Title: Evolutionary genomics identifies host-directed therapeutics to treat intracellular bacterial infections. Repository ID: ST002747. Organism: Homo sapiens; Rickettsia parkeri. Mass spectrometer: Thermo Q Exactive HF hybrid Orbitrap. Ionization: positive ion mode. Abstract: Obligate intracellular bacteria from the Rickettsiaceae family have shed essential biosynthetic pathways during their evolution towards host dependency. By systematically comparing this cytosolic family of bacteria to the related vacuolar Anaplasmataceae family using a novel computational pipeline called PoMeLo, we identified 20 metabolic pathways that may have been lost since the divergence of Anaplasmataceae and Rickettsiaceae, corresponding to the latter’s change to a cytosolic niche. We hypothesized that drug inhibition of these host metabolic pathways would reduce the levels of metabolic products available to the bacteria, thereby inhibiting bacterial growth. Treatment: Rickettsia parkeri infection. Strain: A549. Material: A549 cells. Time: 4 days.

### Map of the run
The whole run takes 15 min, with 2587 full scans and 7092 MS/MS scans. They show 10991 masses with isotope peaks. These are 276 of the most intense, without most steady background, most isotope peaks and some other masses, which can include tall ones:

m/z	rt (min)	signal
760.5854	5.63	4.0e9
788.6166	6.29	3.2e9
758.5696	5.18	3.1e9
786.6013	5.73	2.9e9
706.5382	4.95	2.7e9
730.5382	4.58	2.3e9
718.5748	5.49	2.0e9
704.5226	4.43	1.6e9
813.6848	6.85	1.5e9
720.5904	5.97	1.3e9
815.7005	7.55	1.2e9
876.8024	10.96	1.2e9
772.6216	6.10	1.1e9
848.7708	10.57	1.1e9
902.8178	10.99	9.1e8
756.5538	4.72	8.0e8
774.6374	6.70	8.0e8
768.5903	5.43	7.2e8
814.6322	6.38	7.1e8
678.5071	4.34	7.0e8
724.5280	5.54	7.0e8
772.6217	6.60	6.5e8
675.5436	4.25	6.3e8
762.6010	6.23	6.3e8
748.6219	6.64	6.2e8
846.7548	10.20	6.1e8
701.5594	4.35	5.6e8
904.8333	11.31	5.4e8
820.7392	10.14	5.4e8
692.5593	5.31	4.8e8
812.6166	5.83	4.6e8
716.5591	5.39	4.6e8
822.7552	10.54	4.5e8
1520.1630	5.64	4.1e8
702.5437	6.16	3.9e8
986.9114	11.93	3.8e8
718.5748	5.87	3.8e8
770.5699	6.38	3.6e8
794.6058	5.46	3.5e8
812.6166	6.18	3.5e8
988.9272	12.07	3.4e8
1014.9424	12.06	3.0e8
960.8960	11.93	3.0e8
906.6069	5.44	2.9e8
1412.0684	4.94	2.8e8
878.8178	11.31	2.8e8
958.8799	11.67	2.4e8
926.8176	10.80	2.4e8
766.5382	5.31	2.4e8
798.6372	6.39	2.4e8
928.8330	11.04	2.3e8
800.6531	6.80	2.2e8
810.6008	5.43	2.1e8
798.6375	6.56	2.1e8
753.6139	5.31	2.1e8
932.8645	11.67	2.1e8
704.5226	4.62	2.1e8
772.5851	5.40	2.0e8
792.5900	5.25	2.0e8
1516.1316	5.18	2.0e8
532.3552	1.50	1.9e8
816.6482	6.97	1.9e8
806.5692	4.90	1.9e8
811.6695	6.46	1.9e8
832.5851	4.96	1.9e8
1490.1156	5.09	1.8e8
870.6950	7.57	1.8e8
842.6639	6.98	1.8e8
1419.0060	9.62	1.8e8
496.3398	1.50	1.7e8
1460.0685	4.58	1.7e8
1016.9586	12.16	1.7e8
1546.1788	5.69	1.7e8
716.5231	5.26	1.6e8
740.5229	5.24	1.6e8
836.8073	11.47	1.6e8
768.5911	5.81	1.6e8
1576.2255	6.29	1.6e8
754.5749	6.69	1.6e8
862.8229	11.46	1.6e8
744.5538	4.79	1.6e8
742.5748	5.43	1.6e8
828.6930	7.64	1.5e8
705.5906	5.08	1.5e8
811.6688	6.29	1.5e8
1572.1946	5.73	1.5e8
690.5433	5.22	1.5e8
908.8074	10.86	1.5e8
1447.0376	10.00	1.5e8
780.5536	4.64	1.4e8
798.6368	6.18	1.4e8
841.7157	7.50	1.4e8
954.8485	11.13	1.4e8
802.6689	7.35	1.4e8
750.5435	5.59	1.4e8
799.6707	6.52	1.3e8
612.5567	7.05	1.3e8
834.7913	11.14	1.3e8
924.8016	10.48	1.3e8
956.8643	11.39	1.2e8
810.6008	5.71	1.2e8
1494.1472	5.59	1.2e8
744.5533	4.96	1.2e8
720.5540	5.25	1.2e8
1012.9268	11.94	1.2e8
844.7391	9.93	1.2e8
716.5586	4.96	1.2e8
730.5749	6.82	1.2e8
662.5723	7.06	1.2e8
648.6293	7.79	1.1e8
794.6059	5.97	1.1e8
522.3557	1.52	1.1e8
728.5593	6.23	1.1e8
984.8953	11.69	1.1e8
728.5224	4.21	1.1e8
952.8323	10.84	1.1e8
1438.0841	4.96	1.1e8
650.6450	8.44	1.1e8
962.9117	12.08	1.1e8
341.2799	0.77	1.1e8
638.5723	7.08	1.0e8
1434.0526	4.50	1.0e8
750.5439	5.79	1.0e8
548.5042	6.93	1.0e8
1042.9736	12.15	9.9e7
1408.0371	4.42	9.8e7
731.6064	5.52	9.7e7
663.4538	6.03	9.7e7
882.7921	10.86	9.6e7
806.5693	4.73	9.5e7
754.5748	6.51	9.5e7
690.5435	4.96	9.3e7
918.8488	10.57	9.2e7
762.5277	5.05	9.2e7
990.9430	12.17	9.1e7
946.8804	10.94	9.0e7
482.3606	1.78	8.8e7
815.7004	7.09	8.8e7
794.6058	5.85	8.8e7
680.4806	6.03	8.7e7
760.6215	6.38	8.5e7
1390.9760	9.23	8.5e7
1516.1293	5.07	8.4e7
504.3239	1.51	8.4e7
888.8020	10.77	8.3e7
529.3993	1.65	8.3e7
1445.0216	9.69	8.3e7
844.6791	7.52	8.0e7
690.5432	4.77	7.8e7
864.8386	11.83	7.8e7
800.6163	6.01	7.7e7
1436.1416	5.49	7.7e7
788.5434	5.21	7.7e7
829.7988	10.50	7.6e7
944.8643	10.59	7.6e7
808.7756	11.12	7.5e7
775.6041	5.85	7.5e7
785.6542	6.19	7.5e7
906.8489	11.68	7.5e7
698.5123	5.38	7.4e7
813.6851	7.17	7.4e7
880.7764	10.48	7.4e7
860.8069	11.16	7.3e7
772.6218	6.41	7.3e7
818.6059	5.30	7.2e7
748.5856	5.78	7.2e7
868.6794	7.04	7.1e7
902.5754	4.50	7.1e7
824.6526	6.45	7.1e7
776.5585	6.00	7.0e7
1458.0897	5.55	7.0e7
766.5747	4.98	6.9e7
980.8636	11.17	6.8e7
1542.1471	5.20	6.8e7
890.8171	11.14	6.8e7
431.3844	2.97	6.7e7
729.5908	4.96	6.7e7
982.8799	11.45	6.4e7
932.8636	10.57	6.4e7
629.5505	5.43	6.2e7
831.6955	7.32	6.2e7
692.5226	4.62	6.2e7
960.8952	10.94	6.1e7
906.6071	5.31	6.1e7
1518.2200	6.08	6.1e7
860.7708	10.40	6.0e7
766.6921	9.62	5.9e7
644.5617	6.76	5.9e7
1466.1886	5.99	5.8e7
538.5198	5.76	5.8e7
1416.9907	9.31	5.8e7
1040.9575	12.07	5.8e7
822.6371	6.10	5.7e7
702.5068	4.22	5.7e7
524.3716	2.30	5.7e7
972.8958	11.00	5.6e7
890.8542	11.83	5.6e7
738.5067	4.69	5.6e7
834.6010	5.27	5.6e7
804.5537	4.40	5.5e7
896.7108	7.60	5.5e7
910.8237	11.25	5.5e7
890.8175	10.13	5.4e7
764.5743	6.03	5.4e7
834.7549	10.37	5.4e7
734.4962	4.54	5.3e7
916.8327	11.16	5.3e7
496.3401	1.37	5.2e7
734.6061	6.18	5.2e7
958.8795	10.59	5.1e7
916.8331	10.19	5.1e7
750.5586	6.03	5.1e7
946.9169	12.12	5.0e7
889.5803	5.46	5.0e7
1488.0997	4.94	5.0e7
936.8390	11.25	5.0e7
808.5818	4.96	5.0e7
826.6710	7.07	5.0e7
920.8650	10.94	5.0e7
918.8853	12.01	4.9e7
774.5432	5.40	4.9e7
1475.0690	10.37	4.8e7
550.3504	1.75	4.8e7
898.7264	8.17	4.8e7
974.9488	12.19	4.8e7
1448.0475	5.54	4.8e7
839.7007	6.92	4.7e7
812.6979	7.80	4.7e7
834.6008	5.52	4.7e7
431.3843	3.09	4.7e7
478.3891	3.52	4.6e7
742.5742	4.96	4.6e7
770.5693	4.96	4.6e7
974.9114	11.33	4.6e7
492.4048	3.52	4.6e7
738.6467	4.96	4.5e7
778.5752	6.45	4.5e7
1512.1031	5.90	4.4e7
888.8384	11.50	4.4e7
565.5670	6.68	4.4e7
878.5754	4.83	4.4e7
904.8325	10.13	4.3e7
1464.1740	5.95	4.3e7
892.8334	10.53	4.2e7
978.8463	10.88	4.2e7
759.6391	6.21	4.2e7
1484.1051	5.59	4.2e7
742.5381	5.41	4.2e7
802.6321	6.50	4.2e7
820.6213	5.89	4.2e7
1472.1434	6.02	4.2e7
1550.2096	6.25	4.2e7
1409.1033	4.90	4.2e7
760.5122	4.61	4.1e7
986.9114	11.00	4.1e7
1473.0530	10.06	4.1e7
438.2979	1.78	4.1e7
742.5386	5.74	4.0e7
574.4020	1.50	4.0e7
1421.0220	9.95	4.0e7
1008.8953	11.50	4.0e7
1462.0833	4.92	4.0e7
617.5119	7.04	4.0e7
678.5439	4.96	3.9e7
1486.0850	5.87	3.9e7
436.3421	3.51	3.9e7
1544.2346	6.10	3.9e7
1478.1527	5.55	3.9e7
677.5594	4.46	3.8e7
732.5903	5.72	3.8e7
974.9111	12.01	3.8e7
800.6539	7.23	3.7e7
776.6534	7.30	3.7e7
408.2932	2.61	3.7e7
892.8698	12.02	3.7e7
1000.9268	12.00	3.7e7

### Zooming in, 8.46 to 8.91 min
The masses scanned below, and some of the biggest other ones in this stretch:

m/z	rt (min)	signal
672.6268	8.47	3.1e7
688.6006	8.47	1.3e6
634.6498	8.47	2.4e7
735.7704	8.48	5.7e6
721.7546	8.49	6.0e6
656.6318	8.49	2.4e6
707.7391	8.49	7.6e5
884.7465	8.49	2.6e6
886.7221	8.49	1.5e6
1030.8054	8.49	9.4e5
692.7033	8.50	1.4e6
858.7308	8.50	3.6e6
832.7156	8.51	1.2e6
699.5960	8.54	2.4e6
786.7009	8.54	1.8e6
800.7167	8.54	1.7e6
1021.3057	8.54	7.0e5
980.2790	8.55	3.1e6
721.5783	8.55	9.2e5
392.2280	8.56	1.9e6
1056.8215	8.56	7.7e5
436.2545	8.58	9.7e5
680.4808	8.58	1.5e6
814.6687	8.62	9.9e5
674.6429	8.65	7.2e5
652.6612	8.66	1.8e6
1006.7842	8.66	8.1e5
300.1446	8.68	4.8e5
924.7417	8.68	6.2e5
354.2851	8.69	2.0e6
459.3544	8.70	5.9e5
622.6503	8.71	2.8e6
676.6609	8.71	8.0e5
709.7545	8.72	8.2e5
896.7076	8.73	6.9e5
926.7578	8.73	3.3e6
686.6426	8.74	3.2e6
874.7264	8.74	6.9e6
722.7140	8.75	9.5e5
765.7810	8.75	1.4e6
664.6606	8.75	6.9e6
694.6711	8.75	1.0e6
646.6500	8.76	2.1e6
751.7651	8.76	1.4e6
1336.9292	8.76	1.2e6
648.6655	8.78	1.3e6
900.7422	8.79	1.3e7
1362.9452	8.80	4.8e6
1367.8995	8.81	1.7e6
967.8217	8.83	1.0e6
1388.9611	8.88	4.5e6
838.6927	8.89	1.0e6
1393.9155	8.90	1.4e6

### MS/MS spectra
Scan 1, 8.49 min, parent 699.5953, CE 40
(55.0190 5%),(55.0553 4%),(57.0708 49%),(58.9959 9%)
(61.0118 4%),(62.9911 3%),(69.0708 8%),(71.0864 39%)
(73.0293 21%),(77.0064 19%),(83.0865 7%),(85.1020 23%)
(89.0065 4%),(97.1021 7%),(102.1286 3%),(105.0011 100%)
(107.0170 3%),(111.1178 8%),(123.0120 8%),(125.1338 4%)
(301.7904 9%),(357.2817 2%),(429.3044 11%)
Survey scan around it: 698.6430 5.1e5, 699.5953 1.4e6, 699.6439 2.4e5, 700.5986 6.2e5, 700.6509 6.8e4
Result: C42H83O5S+; most likely C42H82O5S as [M+H]+. No structure assigned.
Annotated peaks:
- 55.0190 C3H3O+
- 55.0553 C4H7+
- 57.0708 C4H9+
- 58.9959 C2H3S+
- 69.0708 C5H9+
- 71.0864 C5H11+
- 73.0293 C3H5O2+
- 77.0064 C2H5OS+
- 83.0865 C6H11+
- 85.1020 C6H13+
- 89.0065 C3H5OS+
- 97.1021 C7H13+
- 105.0011 C3H5O2S+
- 111.1178 C8H15+
- 123.0120 C3H7O3S+

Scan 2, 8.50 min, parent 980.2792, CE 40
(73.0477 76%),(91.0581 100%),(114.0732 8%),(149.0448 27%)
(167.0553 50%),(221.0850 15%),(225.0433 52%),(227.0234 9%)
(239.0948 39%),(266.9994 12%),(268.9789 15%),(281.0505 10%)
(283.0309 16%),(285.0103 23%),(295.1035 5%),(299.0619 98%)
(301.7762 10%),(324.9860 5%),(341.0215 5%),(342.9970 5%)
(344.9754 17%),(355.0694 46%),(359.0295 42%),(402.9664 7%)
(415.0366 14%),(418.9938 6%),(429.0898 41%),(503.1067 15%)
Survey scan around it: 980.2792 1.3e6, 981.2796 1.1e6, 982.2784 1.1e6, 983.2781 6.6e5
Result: Reads as siloxane background ion.

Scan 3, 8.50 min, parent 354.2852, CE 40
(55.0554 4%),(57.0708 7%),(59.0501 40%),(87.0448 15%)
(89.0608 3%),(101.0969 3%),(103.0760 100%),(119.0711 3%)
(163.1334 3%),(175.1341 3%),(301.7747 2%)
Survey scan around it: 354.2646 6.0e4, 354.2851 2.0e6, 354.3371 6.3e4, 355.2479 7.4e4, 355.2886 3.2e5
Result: C17H40NO6+; most likely C17H36O6 as [M+NH4]+. No structure assigned.
Annotated peaks:
- 57.0708 C4H9+
- 59.0501 C3H7O+
- 87.0448 C4H7O2+
- 103.0760 C5H11O2+
Structure candidates for C17H36O6 [M+NH4]+, most likely first:
- CCCCOCCOCCOCOCCOCCOCCCC, p=38%
- other, p=62%

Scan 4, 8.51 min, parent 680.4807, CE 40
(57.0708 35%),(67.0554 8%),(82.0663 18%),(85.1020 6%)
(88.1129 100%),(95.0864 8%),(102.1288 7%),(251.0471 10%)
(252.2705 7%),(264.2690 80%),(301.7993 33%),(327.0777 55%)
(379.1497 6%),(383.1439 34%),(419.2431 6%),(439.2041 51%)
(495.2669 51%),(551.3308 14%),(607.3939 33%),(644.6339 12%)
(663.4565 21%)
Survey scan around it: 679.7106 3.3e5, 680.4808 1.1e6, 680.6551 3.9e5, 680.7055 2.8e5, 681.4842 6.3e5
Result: Best ion formula, uncertain: C42H67NO4P+.

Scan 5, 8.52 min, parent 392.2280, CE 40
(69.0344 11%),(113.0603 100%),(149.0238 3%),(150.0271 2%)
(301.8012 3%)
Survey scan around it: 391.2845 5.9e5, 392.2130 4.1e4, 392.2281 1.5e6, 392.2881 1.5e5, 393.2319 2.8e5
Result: C18H34NO8+; most likely C18H30O8 as [M+NH4]+. No structure assigned.
Annotated peaks:
- 69.0344 C4H5O+
- 113.0603 C6H9O2+
Structure candidates for C18H30O8 [M+NH4]+, most likely first:
- C=C(C)C(=O)OCCOCCOCCOCCOCCOC(=O)C(=C)C, p=53%
- other, p=47%

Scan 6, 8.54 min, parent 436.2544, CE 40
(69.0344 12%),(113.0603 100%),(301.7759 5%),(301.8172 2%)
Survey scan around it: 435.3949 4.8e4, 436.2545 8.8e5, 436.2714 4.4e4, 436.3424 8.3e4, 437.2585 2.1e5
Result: [M+NH4]+ of C20H34O9; best candidate, uncertain: C=C(C)C(=O)OCCOCCOCCOCCOCCOCCOC(=O)C(=C)C.
Annotated peaks:
- 69.0344 C4H5O+
- 113.0603 C6H9O2+
Structure candidates for C20H34O9 [M+NH4]+, most likely first:
- C=C(C)C(=O)OCCOCCOCCOCCOCCOCCOC(=O)C(=C)C, p=68%
- other, p=32%

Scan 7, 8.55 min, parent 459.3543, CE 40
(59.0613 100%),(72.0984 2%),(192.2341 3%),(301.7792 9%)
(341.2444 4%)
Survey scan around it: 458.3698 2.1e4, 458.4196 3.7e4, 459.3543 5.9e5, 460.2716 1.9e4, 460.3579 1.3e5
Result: Small ions: 59.0613 C2H7N2+. Formula candidates: C23H47N4O5+ 0.10.

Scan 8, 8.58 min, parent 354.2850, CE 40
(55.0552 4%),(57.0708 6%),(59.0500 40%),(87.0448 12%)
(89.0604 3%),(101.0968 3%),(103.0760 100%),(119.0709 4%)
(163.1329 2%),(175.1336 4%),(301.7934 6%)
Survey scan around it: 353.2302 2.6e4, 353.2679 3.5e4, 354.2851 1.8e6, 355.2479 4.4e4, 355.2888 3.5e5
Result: C17H40NO6+; most likely C17H36O6 as [M+NH4]+. No structure assigned.
Annotated peaks:
- 57.0708 C4H9+
- 59.0500 C3H7O+
- 87.0448 C4H7O2+
- 103.0760 C5H11O2+
- 119.0709 C5H11O3+
Structure candidates for C17H36O6 [M+NH4]+, most likely first:
- CCCCOCCOCCOCOCCOCCOCCCC, p=38%
- other, p=62%

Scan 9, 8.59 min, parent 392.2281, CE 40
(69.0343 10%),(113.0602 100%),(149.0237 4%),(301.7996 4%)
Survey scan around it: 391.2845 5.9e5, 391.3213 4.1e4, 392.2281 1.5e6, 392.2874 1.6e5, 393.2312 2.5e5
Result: C18H34NO8+; most likely C18H30O8 as [M+NH4]+. No structure assigned.
Annotated peaks:
- 69.0343 C4H5O+
- 113.0602 C6H9O2+
- 149.0237 C8H5O3+
Structure candidates for C18H30O8 [M+NH4]+, most likely first:
- C=C(C)C(=O)OCCOCCOCCOCCOCCOC(=O)C(=C)C, p=53%
- other, p=47%

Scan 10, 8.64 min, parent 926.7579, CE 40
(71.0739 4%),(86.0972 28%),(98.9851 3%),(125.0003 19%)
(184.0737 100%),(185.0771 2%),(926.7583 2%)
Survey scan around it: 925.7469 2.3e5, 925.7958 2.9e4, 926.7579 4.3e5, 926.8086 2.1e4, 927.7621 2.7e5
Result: Fragments are those of a phosphatidylcholine. Mass fits PC 46:2, C54H104NO8P, as [M+H]+.
Annotated peaks:
- 86.0972 C5H12N+
- 125.0003 C2H6O4P+
- 184.0737 C5H15NO4P+
- 926.7583 C54H105NO8P+ precursor

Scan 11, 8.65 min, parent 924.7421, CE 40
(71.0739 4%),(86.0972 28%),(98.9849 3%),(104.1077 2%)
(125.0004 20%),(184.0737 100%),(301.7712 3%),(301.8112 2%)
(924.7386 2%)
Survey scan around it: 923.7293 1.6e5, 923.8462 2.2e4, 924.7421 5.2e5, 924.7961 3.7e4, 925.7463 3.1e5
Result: phosphatidylcholine; PC 46:3; C54H102NO8P; [M+H]+.
Annotated peaks:
- 86.0972 C5H12N+
- 125.0004 C2H6O4P+
- 184.0737 C5H15NO4P+
- 924.7386 C54H103NO8P+ precursor

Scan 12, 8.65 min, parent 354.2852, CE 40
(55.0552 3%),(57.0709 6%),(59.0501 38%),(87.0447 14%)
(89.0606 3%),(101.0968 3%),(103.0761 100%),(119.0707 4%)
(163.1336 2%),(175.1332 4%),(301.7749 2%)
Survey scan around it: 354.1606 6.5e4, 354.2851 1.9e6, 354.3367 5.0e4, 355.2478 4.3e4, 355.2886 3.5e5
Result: C17H40NO6+; most likely C17H36O6 as [M+NH4]+. No structure assigned.
Annotated peaks:
- 57.0709 C4H9+
- 59.0501 C3H7O+
- 87.0447 C4H7O2+
- 103.0761 C5H11O2+
Structure candidates for C17H36O6 [M+NH4]+, most likely first:
- CCCCOCCOCCOCOCCOCCOCCCC, p=38%
- other, p=62%

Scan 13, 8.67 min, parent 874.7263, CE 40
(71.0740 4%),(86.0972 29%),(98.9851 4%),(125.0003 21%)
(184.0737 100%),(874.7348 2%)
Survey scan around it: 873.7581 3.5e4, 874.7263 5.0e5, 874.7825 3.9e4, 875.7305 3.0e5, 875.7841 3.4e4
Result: Level 3: PC 42:0 | C50H100NO8P | [M+H]+.
Annotated peaks:
- 86.0972 C5H12N+
- 125.0003 C2H6O4P+
- 184.0737 C5H15NO4P+
- 874.7348 C50H101NO8P+ precursor

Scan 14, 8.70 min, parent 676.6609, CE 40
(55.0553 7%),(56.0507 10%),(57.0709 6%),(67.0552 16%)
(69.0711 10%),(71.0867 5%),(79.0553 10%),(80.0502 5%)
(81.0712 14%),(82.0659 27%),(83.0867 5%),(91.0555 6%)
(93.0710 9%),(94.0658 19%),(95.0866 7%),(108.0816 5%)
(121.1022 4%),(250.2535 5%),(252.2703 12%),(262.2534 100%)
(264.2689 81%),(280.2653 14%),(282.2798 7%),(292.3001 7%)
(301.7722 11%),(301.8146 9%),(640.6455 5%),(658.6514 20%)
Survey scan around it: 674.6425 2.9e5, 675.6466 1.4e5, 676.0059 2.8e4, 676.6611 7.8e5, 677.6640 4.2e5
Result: [M+H]+ of Cer 44:2;O2, C44H85NO3 (rule-based lipid annotation).
Annotated peaks:
- 55.0553 C4H7+
- 56.0507 C3H6N+
- 57.0709 C4H9+
- 67.0552 C5H7+
- 69.0711 C5H9+
- 71.0867 C5H11+
- 79.0553 C6H7+
- 80.0502 C5H6N+
- 81.0712 C6H9+
- 82.0659 C5H8N+
- 83.0867 C6H11+
- 91.0555 C7H7+
- 93.0710 C7H9+
- 94.0658 C6H8N+
- 95.0866 C7H11+
- 108.0816 C7H10N+
- 121.1022 C9H13+
- 252.2703 C17H34N+
- 280.2653 C18H34NO+
- 640.6455 C44H82NO+

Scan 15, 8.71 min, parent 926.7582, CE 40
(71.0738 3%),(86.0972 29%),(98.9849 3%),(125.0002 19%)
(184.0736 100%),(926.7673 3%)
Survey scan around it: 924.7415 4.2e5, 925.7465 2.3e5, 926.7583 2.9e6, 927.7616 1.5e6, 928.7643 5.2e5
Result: Lipid: PC 46:2 (C54H104NO8P, [M+H]+).
Annotated peaks:
- 86.0972 C5H12N+
- 125.0002 C2H6O4P+
- 184.0736 C5H15NO4P+
- 926.7673 C54H105NO8P+ precursor

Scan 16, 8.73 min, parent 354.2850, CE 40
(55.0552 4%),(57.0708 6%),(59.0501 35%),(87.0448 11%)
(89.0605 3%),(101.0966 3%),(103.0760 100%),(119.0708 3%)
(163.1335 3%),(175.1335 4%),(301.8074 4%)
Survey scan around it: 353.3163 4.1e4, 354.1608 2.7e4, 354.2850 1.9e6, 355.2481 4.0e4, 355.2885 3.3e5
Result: C17H40NO6+; most likely C17H36O6 as [M+NH4]+. No structure assigned. Likely class: Organooxygen compounds.
Annotated peaks:
- 57.0708 C4H9+
- 59.0501 C3H7O+
- 87.0448 C4H7O2+
- 103.0760 C5H11O2+
Structure candidates for C17H36O6 [M+NH4]+, most likely first:
- CCCCOCCOCCOCOCCOCCOCCCC, p=38%
- other, p=62%

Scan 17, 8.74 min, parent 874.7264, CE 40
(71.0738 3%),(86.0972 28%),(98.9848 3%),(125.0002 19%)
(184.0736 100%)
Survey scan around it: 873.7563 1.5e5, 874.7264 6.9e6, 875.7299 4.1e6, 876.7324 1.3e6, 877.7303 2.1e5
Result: Fragments are those of a phosphatidylcholine. Mass fits PC 42:0, C50H100NO8P, as [M+H]+.
Annotated peaks:
- 86.0972 C5H12N+
- 125.0002 C2H6O4P+
- 184.0736 C5H15NO4P+

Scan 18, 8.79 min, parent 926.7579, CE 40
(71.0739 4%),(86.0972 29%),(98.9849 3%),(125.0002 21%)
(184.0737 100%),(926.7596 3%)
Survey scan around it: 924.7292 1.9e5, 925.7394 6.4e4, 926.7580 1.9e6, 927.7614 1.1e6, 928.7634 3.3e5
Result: Fragments are those of a phosphatidylcholine. Mass fits PC 46:2, C54H104NO8P, as [M+H]+.
Annotated peaks:
- 86.0972 C5H12N+
- 125.0002 C2H6O4P+
- 184.0737 C5H15NO4P+
- 926.7596 C54H105NO8P+ precursor

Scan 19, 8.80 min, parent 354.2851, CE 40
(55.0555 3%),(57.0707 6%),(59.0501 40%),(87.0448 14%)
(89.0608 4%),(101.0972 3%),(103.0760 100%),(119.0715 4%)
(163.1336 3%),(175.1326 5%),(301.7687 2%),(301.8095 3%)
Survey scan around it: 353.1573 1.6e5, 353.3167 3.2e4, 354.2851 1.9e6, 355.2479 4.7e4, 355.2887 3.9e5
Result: C17H40NO6+; most likely C17H36O6 as [M+NH4]+. No structure assigned.
Annotated peaks:
- 57.0707 C4H9+
- 59.0501 C3H7O+
- 87.0448 C4H7O2+
- 103.0760 C5H11O2+
- 119.0715 C5H11O3+
Structure candidates for C17H36O6 [M+NH4]+, most likely first:
- CCCCOCCOCCOCOCCOCCOCCCC, p=38%
- other, p=62%

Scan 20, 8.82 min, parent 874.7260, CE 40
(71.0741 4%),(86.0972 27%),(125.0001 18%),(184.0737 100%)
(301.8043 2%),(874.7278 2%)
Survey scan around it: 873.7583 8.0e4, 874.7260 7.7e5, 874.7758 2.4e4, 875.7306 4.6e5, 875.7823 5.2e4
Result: Lipid: PC 42:0 (C50H100NO8P, [M+H]+). Only the total of carbons and double bonds is known.
Annotated peaks:
- 86.0972 C5H12N+
- 125.0001 C2H6O4P+
- 184.0737 C5H15NO4P+
- 874.7278 C50H101NO8P+ precursor

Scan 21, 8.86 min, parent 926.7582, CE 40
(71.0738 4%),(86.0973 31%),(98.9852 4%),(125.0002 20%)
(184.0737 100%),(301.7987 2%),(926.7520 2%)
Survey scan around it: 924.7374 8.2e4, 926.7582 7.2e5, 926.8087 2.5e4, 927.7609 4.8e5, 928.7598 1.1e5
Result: Fragments are those of a phosphatidylcholine. Mass fits PC 46:2, C54H104NO8P, as [M+H]+.
Annotated peaks:
- 86.0973 C5H12N+
- 125.0002 C2H6O4P+
- 184.0737 C5H15NO4P+

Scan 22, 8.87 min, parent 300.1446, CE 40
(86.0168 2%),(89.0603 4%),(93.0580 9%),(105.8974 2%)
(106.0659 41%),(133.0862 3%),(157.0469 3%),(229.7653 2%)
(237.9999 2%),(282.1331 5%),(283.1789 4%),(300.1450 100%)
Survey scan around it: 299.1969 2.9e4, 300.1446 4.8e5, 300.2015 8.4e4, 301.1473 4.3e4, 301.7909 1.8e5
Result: Formula candidates: C14H22NO6+ 0.81. Top candidate: [M+H]+ of C14H21NO6. Under C14H22NO6+: assigned ions: 133.0862 C6H13O3+, 106.0659 C7H8N+, 89.0603 C4H9O2+.

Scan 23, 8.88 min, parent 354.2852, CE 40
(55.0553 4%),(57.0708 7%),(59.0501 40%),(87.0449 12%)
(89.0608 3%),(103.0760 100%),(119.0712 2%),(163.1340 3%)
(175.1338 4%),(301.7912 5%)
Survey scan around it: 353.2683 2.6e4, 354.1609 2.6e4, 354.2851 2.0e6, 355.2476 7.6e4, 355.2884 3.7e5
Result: C17H40NO6+; most likely C17H36O6 as [M+NH4]+. No structure assigned.
Annotated peaks:
- 57.0708 C4H9+
- 59.0501 C3H7O+
- 87.0449 C4H7O2+
- 103.0760 C5H11O2+
Structure candidates for C17H36O6 [M+NH4]+, most likely first:
- CCCCOCCOCCOCOCCOCCOCCCC, p=38%
- other, p=62%

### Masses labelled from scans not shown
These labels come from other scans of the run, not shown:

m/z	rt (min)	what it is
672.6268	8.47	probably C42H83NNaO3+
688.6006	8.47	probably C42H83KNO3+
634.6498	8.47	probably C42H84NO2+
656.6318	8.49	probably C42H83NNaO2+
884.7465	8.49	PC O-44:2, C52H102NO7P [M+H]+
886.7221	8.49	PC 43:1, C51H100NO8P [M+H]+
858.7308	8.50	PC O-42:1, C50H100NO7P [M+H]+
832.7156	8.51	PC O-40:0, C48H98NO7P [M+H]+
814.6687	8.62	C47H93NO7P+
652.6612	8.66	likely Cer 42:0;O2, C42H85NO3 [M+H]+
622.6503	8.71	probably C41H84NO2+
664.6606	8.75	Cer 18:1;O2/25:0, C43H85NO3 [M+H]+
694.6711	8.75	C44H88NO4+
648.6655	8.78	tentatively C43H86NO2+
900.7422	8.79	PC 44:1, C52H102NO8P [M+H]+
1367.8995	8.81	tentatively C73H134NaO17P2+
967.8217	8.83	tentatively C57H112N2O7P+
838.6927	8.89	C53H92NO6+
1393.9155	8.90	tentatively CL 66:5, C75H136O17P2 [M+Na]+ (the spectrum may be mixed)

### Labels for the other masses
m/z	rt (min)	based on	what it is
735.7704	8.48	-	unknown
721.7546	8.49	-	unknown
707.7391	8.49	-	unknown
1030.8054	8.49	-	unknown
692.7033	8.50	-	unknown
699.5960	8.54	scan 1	probably C42H82O5S [M+H]+
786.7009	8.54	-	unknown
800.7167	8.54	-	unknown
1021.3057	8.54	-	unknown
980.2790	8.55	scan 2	probably a siloxane background ion
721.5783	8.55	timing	probably [M+Na]+ of the molecule that gives 699.5960 (C42H82O5S)
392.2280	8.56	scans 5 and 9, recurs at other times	probably C18H30O8 [M+NH4]+ (perhaps background, or a peak's tail)
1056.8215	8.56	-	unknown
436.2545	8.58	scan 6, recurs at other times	tentatively C=C(C)C(=O)OCCOCCOCCOCCOCCOCCOC(=O)C(=C)C, C20H34O9 [M+NH4]+, usually a lab contaminant (perhaps background, or a peak's tail)
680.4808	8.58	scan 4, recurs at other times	tentatively C42H67NO4P+ (perhaps background, or a peak's tail)
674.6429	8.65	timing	probably [M+Na]+ of the molecule that gives 652.6612 (likely Cer 42:0;O2)
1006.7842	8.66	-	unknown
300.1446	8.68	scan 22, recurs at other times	unknown (perhaps background, or a peak's tail)
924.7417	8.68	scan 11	PC 46:3, C54H102NO8P [M+H]+
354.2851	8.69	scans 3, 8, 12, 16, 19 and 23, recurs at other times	probably C17H36O6 [M+NH4]+ (perhaps background, or a peak's tail)
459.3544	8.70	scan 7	unknown
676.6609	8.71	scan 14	Cer 44:2;O2, C44H85NO3 [M+H]+
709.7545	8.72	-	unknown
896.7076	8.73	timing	probably [M+Na]+ of the molecule that gives 874.7264 (PC 42:0)
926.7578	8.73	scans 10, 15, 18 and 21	PC 46:2, C54H104NO8P [M+H]+
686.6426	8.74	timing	probably [M+Na]+ of the molecule that gives 664.6606 (Cer 18:1;O2/25:0)
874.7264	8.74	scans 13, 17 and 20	PC 42:0, C50H100NO8P [M+H]+
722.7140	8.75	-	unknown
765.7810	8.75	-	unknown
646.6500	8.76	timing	probably [M+H-H2O]+ of the molecule that gives 664.6606 (Cer 18:1;O2/25:0)
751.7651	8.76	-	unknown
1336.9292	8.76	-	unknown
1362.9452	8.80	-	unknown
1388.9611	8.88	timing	probably [M+NH4]+ of the molecule that gives 1393.9155 (tentatively CL 66:5)

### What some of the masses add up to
- At 8.54 min, 2 masses probably come from one molecule, C42H82O5S: 699.5960 [M+H]+ and 721.5783 [M+Na]+.
- At 8.66 min, 2 masses probably come from one molecule, likely Cer 42:0;O2 (C42H85NO3): 652.6612 [M+H]+ and 674.6429 [M+Na]+.
- At 8.74 min, 2 masses probably come from one molecule, PC 42:0 (C50H100NO8P): 874.7264 [M+H]+ and 896.7076 [M+Na]+.
- At 8.75 min, 3 masses probably come from one molecule, Cer 18:1;O2/25:0 (C43H85NO3): 664.6606 [M+H]+, 686.6426 [M+Na]+ and 646.6500 [M+H-H2O]+.
- At 8.90 min, 2 masses probably come from one molecule, tentatively CL 66:5 (C75H136O17P2): 1393.9155 [M+Na]+ and 1388.9611 [M+NH4]+.